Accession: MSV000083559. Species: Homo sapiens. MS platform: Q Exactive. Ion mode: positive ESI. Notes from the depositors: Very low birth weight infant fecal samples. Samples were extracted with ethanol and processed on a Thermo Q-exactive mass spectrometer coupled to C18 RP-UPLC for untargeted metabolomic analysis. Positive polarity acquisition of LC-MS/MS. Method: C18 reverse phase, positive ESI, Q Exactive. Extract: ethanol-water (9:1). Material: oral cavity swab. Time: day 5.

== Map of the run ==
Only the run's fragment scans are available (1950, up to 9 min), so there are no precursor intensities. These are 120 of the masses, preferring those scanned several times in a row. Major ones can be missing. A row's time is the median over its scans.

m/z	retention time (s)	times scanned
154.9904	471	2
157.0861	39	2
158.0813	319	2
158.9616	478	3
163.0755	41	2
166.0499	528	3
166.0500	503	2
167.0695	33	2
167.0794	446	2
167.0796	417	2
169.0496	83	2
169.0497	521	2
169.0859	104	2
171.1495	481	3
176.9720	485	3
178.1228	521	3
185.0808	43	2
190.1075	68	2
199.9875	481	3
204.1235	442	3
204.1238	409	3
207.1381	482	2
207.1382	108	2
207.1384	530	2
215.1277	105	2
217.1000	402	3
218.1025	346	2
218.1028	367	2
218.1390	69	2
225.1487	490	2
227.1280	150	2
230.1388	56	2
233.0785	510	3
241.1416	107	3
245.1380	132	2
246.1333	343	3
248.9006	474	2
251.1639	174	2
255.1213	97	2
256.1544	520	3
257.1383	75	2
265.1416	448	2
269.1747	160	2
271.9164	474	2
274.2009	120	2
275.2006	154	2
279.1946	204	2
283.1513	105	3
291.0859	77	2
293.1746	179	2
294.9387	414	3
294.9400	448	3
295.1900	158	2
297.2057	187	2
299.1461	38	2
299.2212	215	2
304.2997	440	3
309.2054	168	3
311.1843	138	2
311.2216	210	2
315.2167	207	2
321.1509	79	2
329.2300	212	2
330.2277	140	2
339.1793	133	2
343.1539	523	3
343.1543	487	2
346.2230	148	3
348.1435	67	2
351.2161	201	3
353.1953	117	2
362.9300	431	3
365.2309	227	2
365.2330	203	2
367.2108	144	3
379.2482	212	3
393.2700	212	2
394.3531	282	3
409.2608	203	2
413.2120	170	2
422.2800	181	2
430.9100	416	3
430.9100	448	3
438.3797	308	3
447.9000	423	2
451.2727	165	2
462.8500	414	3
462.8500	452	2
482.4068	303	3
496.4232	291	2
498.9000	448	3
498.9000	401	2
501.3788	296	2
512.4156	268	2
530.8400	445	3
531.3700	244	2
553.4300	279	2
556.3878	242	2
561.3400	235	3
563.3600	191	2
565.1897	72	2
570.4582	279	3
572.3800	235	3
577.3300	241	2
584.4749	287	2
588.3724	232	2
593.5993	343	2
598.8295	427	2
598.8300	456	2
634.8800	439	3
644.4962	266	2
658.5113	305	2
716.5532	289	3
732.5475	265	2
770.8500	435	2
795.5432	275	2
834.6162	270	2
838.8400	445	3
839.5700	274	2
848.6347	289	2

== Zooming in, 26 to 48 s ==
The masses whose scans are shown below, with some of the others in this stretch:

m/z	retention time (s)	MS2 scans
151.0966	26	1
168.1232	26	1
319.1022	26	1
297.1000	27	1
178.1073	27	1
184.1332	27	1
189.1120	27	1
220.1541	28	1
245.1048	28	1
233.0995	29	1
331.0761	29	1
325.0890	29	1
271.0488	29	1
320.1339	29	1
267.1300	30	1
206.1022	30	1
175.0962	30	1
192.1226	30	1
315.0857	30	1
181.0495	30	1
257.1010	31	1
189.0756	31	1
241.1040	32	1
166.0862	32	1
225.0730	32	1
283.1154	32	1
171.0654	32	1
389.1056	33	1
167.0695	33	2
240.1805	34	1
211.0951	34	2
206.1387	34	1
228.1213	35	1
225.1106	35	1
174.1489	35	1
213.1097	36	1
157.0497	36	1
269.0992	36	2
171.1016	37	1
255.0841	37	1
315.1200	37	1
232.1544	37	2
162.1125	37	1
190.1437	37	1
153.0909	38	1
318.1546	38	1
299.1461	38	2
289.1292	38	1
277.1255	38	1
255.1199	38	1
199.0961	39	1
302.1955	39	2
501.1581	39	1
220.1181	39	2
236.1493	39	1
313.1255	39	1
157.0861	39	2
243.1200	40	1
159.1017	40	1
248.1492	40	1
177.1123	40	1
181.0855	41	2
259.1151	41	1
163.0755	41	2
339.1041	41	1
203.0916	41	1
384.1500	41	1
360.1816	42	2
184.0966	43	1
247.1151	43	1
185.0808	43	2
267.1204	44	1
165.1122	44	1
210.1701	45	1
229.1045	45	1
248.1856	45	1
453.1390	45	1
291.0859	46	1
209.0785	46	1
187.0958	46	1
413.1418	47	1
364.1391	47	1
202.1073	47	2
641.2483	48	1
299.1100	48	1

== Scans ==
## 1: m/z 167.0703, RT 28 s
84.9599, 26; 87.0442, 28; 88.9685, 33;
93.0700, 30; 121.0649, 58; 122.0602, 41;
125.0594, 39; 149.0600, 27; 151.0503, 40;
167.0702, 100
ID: The ion is C9H11O3+. Possibly formed in the source. (p = 1.00).
Fragment ions: 167.0702 C9H11O3+ precursor; 149.0600 C9H9O2+ (H2O lost); 125.0594 C7H9O2+ (C2H2O lost); 121.0649 C8H9O+ (CH2O2 lost); 93.0700 C7H9+ (C2H2O3 lost); 87.0442 C4H7O2+ (C5H4O lost)

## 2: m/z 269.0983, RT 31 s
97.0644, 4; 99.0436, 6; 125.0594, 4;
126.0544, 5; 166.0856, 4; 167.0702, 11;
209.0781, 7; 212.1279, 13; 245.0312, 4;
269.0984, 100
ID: Mass differences fit C2H4O2 to 209.0781.

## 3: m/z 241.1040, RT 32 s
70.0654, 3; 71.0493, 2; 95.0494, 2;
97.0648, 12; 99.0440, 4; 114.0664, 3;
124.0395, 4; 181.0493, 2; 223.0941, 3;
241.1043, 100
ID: Mass differences fit H2O to 223.0941. Formula candidates: C8H13N6O3+ 0.54. Top candidate: [M+H]+ of C8H12N6O3. Under C8H13N6O3+: fragments: 223.0941 C8H11N6O2+, 114.0664 C4H8N3O+, 71.0493 C4H7O+, 70.0654 C4H8N+.

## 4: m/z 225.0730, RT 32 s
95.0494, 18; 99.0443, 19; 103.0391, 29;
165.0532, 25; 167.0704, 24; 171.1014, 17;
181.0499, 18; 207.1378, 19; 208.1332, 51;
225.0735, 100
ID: Likely formula C9H14O5 ([M+Na]+, ion C9H14NaO5+). A better scan would help confirm this. (p = 0.73).
Fragment ions: 225.0735 C9H14NaO5+ precursor; 167.0704 C9H11O3+; 165.0532 C7H10NaO3+ (C2H4O2 lost); 103.0391 C4H7O3+ (C5H7NaO2 lost); 99.0443 C5H7O2+ (C4H7NaO3 lost); 95.0494 C6H7O+ (C3H7NaO4 lost)

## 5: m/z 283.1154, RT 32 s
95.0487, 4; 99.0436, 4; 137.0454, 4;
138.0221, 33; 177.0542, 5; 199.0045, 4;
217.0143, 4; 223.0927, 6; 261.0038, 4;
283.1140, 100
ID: Ion formula probably C12H20NaO6+. A better scan would help confirm this.

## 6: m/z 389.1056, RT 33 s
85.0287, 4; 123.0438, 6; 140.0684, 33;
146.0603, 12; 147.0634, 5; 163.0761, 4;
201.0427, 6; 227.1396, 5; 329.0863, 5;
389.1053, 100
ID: The ion is C14H22NaO11+. Another ion of the same compound would help confirm this.

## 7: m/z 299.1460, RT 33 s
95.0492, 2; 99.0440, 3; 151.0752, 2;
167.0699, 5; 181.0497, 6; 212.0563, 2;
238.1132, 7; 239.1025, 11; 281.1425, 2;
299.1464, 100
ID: Ion formula probably C13H24NaO6+. A better scan would help confirm this.

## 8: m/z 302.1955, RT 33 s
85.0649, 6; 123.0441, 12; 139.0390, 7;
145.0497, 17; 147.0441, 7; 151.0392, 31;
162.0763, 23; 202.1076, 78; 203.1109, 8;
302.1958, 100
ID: Ion formula probably C15H28NO5+. (p = 0.56).
Fragment ions: 302.1958 C15H28NO5+ precursor; 202.1076 C9H16NO4+ (C6H12O lost); 162.0763 C6H12NO4+ (C9H16O lost); 151.0392 C8H7O3+; 147.0441 C9H7O2+; 145.0497 C6H9O4+ (C9H19NO lost); 139.0390 C7H7O3+; 123.0441 C7H7O2+; 85.0649 C5H9O+
Candidates for C15H27NO5 [M+H]+, with the chance of each: CC1(C)CC(O)CC(C)(C)N1CCOC(=O)CCC(=O)O, p=0.22; CC1(C)CC(O)CC(C)(C)N1CCOC(=O)CCOC=O, p=0.08; something else, p=0.70

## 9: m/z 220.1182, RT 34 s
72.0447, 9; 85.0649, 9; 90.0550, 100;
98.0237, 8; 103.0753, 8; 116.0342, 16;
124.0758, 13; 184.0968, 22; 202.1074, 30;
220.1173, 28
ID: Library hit: pantothenic acid; C9H17NO5; [M+H]+; CC(C)(CO)C(O)C(=O)NCCC(=O)O. Class: Organic oxygen compounds > Organooxygen compounds.
Fragment ions: 220.1173 C9H18NO5+ precursor; 202.1074 C9H16NO4+ (H2O lost); 184.0968 C9H14NO3+ (2 H2O lost); 124.0758 C7H10NO+; 116.0342 C4H6NO3+ (*C(=O)NCCC(=O)O); 103.0753 C5H11O2+ (*C(O)C(C)(C)CO); 98.0237 C4H4NO2+; 90.0550 C3H8NO2+ (C6H10O3 lost); 85.0649 C5H9O+ (C4H9NO4 lost); 72.0447 C3H6NO+ (C6H12O4 lost)

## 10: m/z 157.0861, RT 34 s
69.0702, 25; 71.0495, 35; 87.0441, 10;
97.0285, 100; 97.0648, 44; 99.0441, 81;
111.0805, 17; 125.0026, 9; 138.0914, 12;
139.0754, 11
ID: The ion is C8H13O3+. (p = 1.00).
Fragment ions: 139.0754 C8H11O2+ (H2O lost); 111.0805 C7H11O+ (CH2O2 lost); 99.0441 C5H7O2+ (C3H6O lost); 97.0648 C6H9O+ (C2H4O2 lost); 97.0285 C5H5O2+ (C3H8O lost); 87.0441 C4H7O2+ (C4H6O lost); 71.0495 C4H7O+ (C4H6O2 lost); 69.0702 C5H9+ (C3H4O3 lost)

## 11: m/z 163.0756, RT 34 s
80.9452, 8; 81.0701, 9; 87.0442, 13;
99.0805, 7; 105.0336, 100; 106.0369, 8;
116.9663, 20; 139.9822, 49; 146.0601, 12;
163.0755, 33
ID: The ion is C10H11O2+. (p = 0.95).
Fragment ions: 163.0755 C10H11O2+ precursor; 105.0336 C7H5O+ (C3H6O lost); 87.0442 C4H7O2+ (C6H4 lost); 81.0701 C6H9+ (C4H2O2 lost)
Candidates for C10H10O2 [M+H]+, with the chance of each: Benzoylacetone, CC(=O)CC(=O)c1ccccc1, p=0.14; Allyl benzoate, C=CCOC(=O)c1ccccc1, p=0.03; something else, p=0.83

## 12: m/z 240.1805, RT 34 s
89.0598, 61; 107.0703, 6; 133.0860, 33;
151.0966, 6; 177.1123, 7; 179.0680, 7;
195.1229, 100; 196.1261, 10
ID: Likely 3,6,9,12-Tetraoxatetradecan-1-ol, CCOCCOCCOCCOCCO (C10H22O5, [M+NH4]+). (p = 0.73). Class: Organooxygen compounds.
Fragment ions: 195.1229 C8H19O5+ (C2H7N lost); 177.1123 C8H17O4+; 151.0966 C6H15O4+ (*OCCOCCOCCO); 107.0703 C4H11O3+ (*OCCOCCO); 89.0598 C4H9O2+
Candidates for C10H22O5 [M+NH4]+, with the chance of each: 3,6,9,12-Tetraoxatetradecan-1-ol, CCOCCOCCOCCOCCO, p=0.73; something else, p=0.27

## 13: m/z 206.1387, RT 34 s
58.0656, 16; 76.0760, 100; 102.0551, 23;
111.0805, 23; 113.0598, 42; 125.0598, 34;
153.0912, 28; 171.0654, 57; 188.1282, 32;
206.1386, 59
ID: Likely Dexpanthenol, CC(C)(CO)C(O)C(=O)NCCCO or a close isomer (C9H19NO4, [M+H]+). (p = 0.76).
Fragment ions: 206.1386 C9H20NO4+ precursor; 188.1282 C9H18NO3+ (H2O lost); 153.0912 C9H13O2+ (2 H2O + NH3 lost); 125.0598 C7H9O2+; 113.0598 C6H9O2+; 111.0805 C7H11O+; 102.0551 C4H8NO2+ (C5H12O2 lost); 76.0760 C3H10NO+ (C6H10O3 lost); 58.0656 C3H8N+ (C6H12O4 lost)
Candidates for C9H19NO4 [M+H]+, with the chance of each: Dexpanthenol, CC(C)(CO)C(O)C(=O)NCCCO, p=0.35; CC(C)(CO)C(O)C(=O)OCCCN (in silico), p=0.03; something else, p=0.62

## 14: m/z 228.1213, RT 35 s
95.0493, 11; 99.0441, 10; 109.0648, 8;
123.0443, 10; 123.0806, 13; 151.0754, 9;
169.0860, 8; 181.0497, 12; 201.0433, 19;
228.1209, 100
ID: Appears at about the same time as scan 13, and the two masses fit one molecule, C9H19NO4, as [M+H]+ there and [M+Na]+ here. That would make the ion C9H19NNaO4+.
Fragment ions: 228.1209 C9H19NNaO4+ precursor; 169.0860 C9H13O3+; 151.0754 C9H11O2+; 123.0443 C7H7O2+; 109.0648 C7H9O+; 99.0441 C5H7O2+; 95.0493 C6H7O+

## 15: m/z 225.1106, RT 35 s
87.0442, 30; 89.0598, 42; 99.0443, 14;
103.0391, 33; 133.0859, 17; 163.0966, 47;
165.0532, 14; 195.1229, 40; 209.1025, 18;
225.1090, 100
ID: Likely formula C10H18O4 ([M+Na]+, ion C10H18NaO4+). A better scan would help confirm this. (p = 0.72).
Fragment ions: 225.1090 C10H18NaO4+ precursor; 165.0532 C7H10NaO3+ (C3H8O lost); 163.0966 C7H15O4+ (C3H3Na lost); 133.0859 C6H13O3+ (C4H5NaO lost); 103.0391 C4H7O3+ (C6H11NaO lost); 99.0443 C5H7O2+ (C5H11NaO2 lost); 89.0598 C4H9O2+ (C6H9NaO2 lost); 87.0442 C4H7O2+ (C6H11NaO2 lost)

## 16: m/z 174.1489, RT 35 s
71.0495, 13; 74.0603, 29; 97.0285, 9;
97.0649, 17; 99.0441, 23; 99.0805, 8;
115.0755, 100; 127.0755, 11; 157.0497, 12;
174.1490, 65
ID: Tentatively CC1(C)CC(O)CC(C)(C)N1O (C9H19NO2, [M+H]+). (p = 0.54).
Fragment ions: 174.1490 C9H20NO2+ precursor; 115.0755 C6H11O2+ (C3H9N lost); 99.0805 C6H11O+ (C3H9NO lost); 97.0649 C6H9O+; 74.0603 C3H8NO+ (C6H12O lost); 71.0495 C4H7O+ (C5H13NO lost)
Candidates for C9H19NO2 [M+H]+, with the chance of each: CC1(C)CC(O)CC(C)(C)N1O, p=0.54; 3,3,7,7-tetramethyloxazepan-5-ol, CC1(C)CC(O)CC(C)(C)ON1, p=0.03; something else, p=0.43

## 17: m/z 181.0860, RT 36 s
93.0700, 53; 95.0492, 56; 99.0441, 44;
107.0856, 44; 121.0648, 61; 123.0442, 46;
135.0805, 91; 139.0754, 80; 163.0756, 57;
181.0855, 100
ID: The ion is C10H13O3+. (p = 1.00).
Fragment ions: 181.0855 C10H13O3+ precursor; 163.0756 C10H11O2+ (H2O lost); 139.0754 C8H11O2+ (C2H2O lost); 135.0805 C9H11O+ (CH2O2 lost); 123.0442 C7H7O2+ (C3H6O lost); 121.0648 C8H9O+ (C2H4O2 lost); 107.0856 C8H11+ (C2H2O3 lost); 99.0441 C5H7O2+ (C5H6O lost); 95.0492 C6H7O+ (C4H6O2 lost); 93.0700 C7H9+ (C3H4O3 lost)

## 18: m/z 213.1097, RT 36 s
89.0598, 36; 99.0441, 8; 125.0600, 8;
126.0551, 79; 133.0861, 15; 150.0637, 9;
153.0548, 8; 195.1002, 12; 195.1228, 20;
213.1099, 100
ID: Ion formula probably C9H18NaO4+.

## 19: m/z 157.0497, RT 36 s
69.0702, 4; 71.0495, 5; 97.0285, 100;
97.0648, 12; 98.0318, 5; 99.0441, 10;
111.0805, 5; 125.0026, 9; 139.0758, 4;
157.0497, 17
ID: Likely formula C7H8O4 ([M+H]+, ion C7H9O4+). (p = 0.83).
Fragment ions: 157.0497 C7H9O4+ precursor; 99.0441 C5H7O2+ (C2H2O2 lost); 97.0285 C5H5O2+ (C2H4O2 lost); 71.0495 C4H7O+ (C3H2O3 lost)
Candidates for C7H8O4 [M+H]+, with the chance of each: [(2R)-4-methyl-5-oxo-2H-furan-2-yl] acetate, CC(=O)OC1C=C(C)C(=O)O1, p=0.17; 4-carboxymethyl-3-methylbut-2-en-1,4-olide, CC1=CC(=O)OC1CC(=O)O, p=0.04; something else, p=0.79

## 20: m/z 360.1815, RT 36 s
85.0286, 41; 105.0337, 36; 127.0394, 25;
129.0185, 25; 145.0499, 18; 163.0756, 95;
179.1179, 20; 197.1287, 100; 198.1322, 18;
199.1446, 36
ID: Ion formula probably C20H26NO5+. (p = 0.61).
Fragment ions: 163.0756 C10H11O2+ (C10H15NO3 lost); 145.0499 C6H9O4+; 129.0185 C5H5O4+; 127.0394 C6H7O3+; 105.0337 C7H5O+; 85.0286 C4H5O2+

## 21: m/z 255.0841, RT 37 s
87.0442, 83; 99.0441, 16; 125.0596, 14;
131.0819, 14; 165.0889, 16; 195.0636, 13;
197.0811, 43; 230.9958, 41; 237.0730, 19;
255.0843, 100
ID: Mass differences fit H2O to 237.0730, C2H4O2 to 195.0636. Low-mass fragments fit 131.0819 C5H11N2O2+, 99.0441 C5H7O2+, 87.0442 C4H7O2+.

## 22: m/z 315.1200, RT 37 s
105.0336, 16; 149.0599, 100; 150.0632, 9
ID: Formula candidates: C13H19N2O7+ 0.11.

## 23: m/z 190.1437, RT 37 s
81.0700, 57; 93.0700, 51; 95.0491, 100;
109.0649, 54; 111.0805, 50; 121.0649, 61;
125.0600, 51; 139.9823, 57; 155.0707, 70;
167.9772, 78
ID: The ion is C9H20NO3+. (p = 0.93).
Fragment ions: 111.0805 C7H11O+; 109.0649 C7H9O+; 95.0491 C6H7O+; 93.0700 C7H9+; 81.0700 C6H9+

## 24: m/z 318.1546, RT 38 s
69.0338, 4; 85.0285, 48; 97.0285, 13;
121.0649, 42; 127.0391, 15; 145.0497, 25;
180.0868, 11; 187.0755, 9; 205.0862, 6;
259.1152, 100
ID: The ion is C14H24NO7+. (p = 1.00). Class: Organooxygen compounds.
Fragment ions: 205.0862 C12H13O3+; 187.0755 C12H11O2+; 180.0868 C6H14NO5+ (C8H10O2 lost); 145.0497 C6H9O4+ (C8H15NO3 lost); 127.0391 C6H7O3+ (C8H17NO4 lost); 121.0649 C8H9O+ (C6H15NO6 lost); 97.0285 C5H5O2+; 85.0285 C4H5O2+; 69.0338 C4H5O+

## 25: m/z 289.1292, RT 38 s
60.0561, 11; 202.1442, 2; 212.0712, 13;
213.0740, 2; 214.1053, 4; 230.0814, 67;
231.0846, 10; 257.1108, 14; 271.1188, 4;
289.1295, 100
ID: Likely formula C14H16N4O3 ([M+H]+, ion C14H17N4O3+). A better scan would help confirm this. (p = 0.70).
Fragment ions: 289.1295 C14H17N4O3+ precursor; 271.1188 C14H15N4O2+ (H2O lost); 230.0814 C13H12NO3+ (CH5N3 lost); 212.0712 C13H10NO2+ (CH7N3O lost)

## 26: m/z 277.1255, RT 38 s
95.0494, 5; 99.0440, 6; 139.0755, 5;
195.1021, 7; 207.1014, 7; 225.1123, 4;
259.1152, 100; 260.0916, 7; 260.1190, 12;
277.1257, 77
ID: Likely formula C10H22O7 ([M+Na]+, ion C10H22NaO7+). A better scan would help confirm this. (p = 0.71).
Fragment ions: 277.1257 C10H22NaO7+ precursor; 259.1152 C10H20NaO6+ (H2O lost); 139.0755 C8H11O2+; 99.0440 C5H7O2+; 95.0494 C6H7O+

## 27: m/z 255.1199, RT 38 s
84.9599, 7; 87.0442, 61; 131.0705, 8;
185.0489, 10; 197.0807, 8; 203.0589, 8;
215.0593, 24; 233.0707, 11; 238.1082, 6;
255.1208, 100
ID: Ion formula probably C11H20NaO5+. (p = 0.59).
Fragment ions: 255.1208 C11H20NaO5+ precursor; 131.0705 C6H11O3+ (C5H9NaO2 lost); 87.0442 C4H7O2+ (C7H13NaO3 lost)

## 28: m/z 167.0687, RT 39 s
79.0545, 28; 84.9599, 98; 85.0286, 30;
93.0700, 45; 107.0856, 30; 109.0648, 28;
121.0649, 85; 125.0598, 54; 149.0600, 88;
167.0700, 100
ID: The ion is C9H11O3+. (p = 0.92).
Fragment ions: 167.0700 C9H11O3+ precursor; 149.0600 C9H9O2+ (H2O lost); 125.0598 C7H9O2+ (C2H2O lost); 121.0649 C8H9O+ (CH2O2 lost); 109.0648 C7H9O+ (C2H2O2 lost); 93.0700 C7H9+ (C2H2O3 lost); 85.0286 C4H5O2+ (C5H6O lost); 79.0545 C6H7+ (C3H4O3 lost)

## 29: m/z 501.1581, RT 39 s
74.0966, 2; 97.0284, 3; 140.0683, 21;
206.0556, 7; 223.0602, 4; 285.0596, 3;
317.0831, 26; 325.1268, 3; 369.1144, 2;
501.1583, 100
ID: Likely formula C20H30O13 ([M+Na]+, ion C20H30NaO13+). (p = 0.92). Class: Organooxygen compounds. A better scan would help confirm this.
Fragment ions: 501.1583 C20H30NaO13+ precursor; 369.1144 C15H22NaO9+ (C5H8O4 lost); 325.1268 C14H22NaO7+ (C6H8O6 lost); 317.0831 C11H18NaO9+ (C9H12O4 lost); 223.0602 C11H11O5+; 206.0556 C9H11NaO4+•; 97.0284 C5H5O2+

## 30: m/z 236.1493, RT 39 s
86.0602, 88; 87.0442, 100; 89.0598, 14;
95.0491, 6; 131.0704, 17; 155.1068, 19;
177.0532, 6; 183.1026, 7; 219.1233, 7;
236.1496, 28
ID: Ion formula probably C10H22NO5+. (p = 0.80).
Fragment ions: 236.1496 C10H22NO5+ precursor; 219.1233 C10H19O5+ (NH3 lost); 183.1026 C10H15O3+ (2 H2O + NH3 lost); 155.1068 C9H15O2+; 131.0704 C6H11O3+ (C4H11NO2 lost); 95.0491 C6H7O+; 89.0598 C4H9O2+ (C6H13NO3 lost); 87.0442 C4H7O2+ (C6H15NO3 lost)

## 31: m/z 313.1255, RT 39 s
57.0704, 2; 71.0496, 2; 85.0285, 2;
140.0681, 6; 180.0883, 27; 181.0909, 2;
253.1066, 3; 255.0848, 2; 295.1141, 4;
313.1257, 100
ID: Mass differences fit H2O to 295.1141. Low-mass fragments fit 85.0285 C4H5O2+, 71.0496 C4H7O+, 57.0704 C4H9+.

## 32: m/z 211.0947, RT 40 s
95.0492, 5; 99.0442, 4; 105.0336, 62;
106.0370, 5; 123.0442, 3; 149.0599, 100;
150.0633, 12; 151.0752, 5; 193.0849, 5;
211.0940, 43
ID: Ion formula probably C9H16NaO4+. Another ion of the same compound would help confirm this.

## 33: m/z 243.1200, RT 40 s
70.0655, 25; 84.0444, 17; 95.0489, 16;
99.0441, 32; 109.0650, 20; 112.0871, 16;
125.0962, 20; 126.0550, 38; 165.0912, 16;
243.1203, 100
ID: Formula candidates: C8H15N6O3+ 0.76. Top candidate: [M+H]+ of C8H14N6O3. Under C8H15N6O3+: fragment formulas: 112.0871 C5H10N3+, 84.0444 C4H6NO+, 70.0655 C4H8N+.

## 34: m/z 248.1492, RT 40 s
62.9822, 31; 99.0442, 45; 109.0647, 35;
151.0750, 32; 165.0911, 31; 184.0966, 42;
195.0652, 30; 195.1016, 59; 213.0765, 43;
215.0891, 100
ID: Ion formula probably C11H22NO5+. (p = 0.79).
Fragment ions: 195.1016 C11H15O3+ (2 H2O + NH3 lost); 184.0966 C9H14NO3+; 165.0911 C10H13O2+; 151.0750 C9H11O2+; 109.0647 C7H9O+; 99.0442 C5H7O2+ (C6H15NO3 lost)

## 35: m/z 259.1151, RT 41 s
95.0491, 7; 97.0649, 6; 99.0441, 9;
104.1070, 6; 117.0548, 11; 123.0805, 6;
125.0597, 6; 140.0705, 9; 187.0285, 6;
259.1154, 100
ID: Likely formula C10H20O6 ([M+Na]+, ion C10H20NaO6+). Another ion of the same compound would help confirm this. (p = 0.74).
Fragment ions: 259.1154 C10H20NaO6+ precursor; 125.0597 C7H9O2+; 117.0548 C5H9O3+ (C5H11NaO3 lost); 99.0441 C5H7O2+; 97.0649 C6H9O+; 95.0491 C6H7O+

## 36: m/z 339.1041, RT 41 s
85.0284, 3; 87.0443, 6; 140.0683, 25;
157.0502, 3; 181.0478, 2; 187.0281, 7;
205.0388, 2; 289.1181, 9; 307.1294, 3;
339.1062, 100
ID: Ion formula probably C14H20NaO8+. A better scan would help confirm this.

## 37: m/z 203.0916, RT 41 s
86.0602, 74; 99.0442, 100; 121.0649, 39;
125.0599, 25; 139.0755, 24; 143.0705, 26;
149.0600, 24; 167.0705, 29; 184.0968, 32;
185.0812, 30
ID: The ion is C9H15O5+. A better scan would help confirm this. (p = 0.94).
Fragment ions: 185.0812 C9H13O4+ (H2O lost); 167.0705 C9H11O3+ (2 H2O lost); 149.0600 C9H9O2+ (3 H2O lost); 143.0705 C7H11O3+ (C2H4O2 lost); 139.0755 C8H11O2+ (CH2O2 + H2O lost); 125.0599 C7H9O2+ (C2H6O3 lost); 121.0649 C8H9O+; 99.0442 C5H7O2+ (C4H8O3 lost)

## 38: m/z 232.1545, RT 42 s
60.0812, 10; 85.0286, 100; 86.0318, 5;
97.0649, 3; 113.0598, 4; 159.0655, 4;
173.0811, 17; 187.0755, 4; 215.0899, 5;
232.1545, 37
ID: CAR 4:0, C11H21NO4, [M+H]+ (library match). Branching and the place of the chain on the backbone are not determined. Compound class: acylcarnitine.
Fragment ions: 232.1545 C11H22NO4+ precursor; 173.0811 C8H13O4+ (C3H9N lost); 85.0286 C4H5O2+ (C7H17NO2 lost); 60.0812 C3H10N+ (C8H12O4 lost)

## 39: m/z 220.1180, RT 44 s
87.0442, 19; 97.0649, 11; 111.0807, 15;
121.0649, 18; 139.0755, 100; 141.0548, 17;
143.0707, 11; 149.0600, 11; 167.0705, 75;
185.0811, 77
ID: The ion is C9H18NO5+. (p = 1.00).
Fragment ions: 185.0811 C9H13O4+ (H2O + NH3 lost); 167.0705 C9H11O3+ (2 H2O + NH3 lost); 149.0600 C9H9O2+; 143.0707 C7H11O3+ (C2H7NO2 lost); 141.0548 C7H9O3+; 139.0755 C8H11O2+; 121.0649 C8H9O+; 111.0807 C7H11O+ (C2H7NO4 lost); 97.0649 C6H9O+ (C3H9NO4 lost); 87.0442 C4H7O2+ (C5H11NO3 lost)

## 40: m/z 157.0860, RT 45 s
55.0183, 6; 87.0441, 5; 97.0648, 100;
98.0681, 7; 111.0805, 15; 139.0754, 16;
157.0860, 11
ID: The ion is C8H13O3+. (p = 1.00).
Fragment ions: 157.0860 C8H13O3+ precursor; 139.0754 C8H11O2+ (H2O lost); 111.0805 C7H11O+ (CH2O2 lost); 97.0648 C6H9O+ (C2H4O2 lost); 87.0441 C4H7O2+ (C4H6O lost); 55.0183 C3H3O+ (C5H10O2 lost)

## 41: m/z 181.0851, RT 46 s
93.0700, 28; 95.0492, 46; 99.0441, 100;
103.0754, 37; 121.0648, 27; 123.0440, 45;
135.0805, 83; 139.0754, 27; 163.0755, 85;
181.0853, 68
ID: The ion is C10H13O3+. (p = 1.00).
Fragment ions: 181.0853 C10H13O3+ precursor; 163.0755 C10H11O2+ (H2O lost); 139.0754 C8H11O2+ (C2H2O lost); 135.0805 C9H11O+ (CH2O2 lost); 123.0440 C7H7O2+ (C3H6O lost); 121.0648 C8H9O+ (C2H4O2 lost); 99.0441 C5H7O2+ (C5H6O lost); 95.0492 C6H7O+ (C4H6O2 lost); 93.0700 C7H9+ (C3H4O3 lost)

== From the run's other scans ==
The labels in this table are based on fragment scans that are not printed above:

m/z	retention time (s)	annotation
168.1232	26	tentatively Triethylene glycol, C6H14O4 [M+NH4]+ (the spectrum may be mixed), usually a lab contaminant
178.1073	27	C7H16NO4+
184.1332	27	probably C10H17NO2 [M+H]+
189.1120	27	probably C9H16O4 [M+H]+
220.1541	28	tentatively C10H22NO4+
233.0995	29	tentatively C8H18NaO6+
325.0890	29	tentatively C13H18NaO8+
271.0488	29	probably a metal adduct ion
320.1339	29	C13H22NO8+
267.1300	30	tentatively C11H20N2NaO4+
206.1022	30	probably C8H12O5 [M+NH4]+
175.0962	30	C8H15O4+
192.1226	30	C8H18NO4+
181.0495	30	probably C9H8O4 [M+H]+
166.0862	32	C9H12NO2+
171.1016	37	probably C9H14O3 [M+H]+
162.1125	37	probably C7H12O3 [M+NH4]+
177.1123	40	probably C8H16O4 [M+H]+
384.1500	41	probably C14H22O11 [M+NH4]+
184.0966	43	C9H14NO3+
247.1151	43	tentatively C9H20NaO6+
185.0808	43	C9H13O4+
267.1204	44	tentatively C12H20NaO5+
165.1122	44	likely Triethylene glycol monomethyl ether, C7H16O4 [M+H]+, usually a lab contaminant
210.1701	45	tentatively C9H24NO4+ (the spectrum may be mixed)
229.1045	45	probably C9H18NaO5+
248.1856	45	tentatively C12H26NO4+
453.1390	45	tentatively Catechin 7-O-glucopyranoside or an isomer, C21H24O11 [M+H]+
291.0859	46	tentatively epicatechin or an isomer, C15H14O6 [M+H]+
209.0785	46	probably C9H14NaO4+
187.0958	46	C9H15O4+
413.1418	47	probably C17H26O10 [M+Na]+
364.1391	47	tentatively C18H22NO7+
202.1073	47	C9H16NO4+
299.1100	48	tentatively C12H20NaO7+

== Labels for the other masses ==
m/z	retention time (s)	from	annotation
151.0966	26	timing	probably [M+H]+ of the molecule that gives 168.1232 (tentatively Triethylene glycol), usually a lab contaminant
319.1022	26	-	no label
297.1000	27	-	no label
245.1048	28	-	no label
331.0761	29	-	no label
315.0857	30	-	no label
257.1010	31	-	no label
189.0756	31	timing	probably [M+H]+ of the molecule that gives 206.1022 (C8H12O5)
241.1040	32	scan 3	no label
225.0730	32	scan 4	probably C9H14O5 [M+Na]+
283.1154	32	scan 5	tentatively C12H20NaO6+
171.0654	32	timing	probably [M+H-H2O]+ of the molecule that gives 206.1022 (C8H12O5)
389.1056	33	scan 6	probably C14H22NaO11+
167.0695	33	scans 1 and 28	C9H11O3+
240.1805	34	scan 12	likely 3,6,9,12-Tetraoxatetradecan-1-ol, C10H22O5 [M+NH4]+, usually a lab contaminant
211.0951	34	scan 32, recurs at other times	tentatively C9H16NaO4+ (perhaps background, or a peak's tail)
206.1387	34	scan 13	likely Dexpanthenol or an isomer, C9H19NO4 [M+H]+
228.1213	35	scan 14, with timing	probably [M+Na]+ of the molecule that gives 206.1387 (likely Dexpanthenol or an isomer)
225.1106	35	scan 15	probably C10H18O4 [M+Na]+
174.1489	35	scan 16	tentatively CC1(C)CC(O)CC(C)(C)N1O, C9H19NO2 [M+H]+
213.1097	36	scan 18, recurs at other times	tentatively C9H18NaO4+ (perhaps background, or a peak's tail)
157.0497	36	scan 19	probably C7H8O4 [M+H]+
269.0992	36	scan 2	no label
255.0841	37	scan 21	no label
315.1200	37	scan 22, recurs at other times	no label (perhaps background, or a peak's tail)
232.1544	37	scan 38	putatively CAR 4:0, C11H21NO4 [M+H]+
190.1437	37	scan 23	C9H20NO3+
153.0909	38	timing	probably [M+H-H2O]+ of the molecule that gives 171.1016 (C9H14O3)
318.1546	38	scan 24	C14H24NO7+
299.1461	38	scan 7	tentatively C13H24NaO6+
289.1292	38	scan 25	probably C14H16N4O3 [M+H]+
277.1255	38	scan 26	probably C10H22O7 [M+Na]+
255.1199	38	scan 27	tentatively C11H20NaO5+
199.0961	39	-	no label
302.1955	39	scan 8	tentatively C15H28NO5+
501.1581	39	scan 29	probably C20H30O13 [M+Na]+
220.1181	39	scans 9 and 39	putatively pantothenic acid, C9H17NO5 [M+H]+
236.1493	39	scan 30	tentatively C10H22NO5+
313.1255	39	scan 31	no label
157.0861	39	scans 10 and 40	C8H13O3+
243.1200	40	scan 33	no label
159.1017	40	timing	probably [M+H-H2O]+ of the molecule that gives 177.1123 (C8H16O4)
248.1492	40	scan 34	tentatively C11H22NO5+
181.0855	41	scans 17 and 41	C10H13O3+
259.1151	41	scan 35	probably C10H20O6 [M+Na]+
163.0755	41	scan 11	C10H11O2+
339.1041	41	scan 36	tentatively C14H20NaO8+
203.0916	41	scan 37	probably C9H15O5+
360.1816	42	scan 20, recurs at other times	tentatively C20H26NO5+ (perhaps background, or a peak's tail)
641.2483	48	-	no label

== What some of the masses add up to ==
- At 26 s, 2 masses probably come from one molecule, tentatively Triethylene glycol (C6H14O4), usually a lab contaminant: 168.1232 [M+NH4]+ and 151.0966 [M+H]+.
- At 30 s, 3 masses probably come from one molecule, C8H12O5: 206.1022 [M+NH4]+, 189.0756 [M+H]+ and 171.0654 [M+H-H2O]+.
- At 34 s, 2 masses probably come from one molecule, likely Dexpanthenol or an isomer (C9H19NO4): 206.1387 [M+H]+ and 228.1213 [M+Na]+.
- At 37 s, 2 masses probably come from one molecule, C9H14O3: 171.1016 [M+H]+ and 153.0909 [M+H-H2O]+.
- At 40 s, 2 masses probably come from one molecule, C8H16O4: 177.1123 [M+H]+ and 159.1017 [M+H-H2O]+.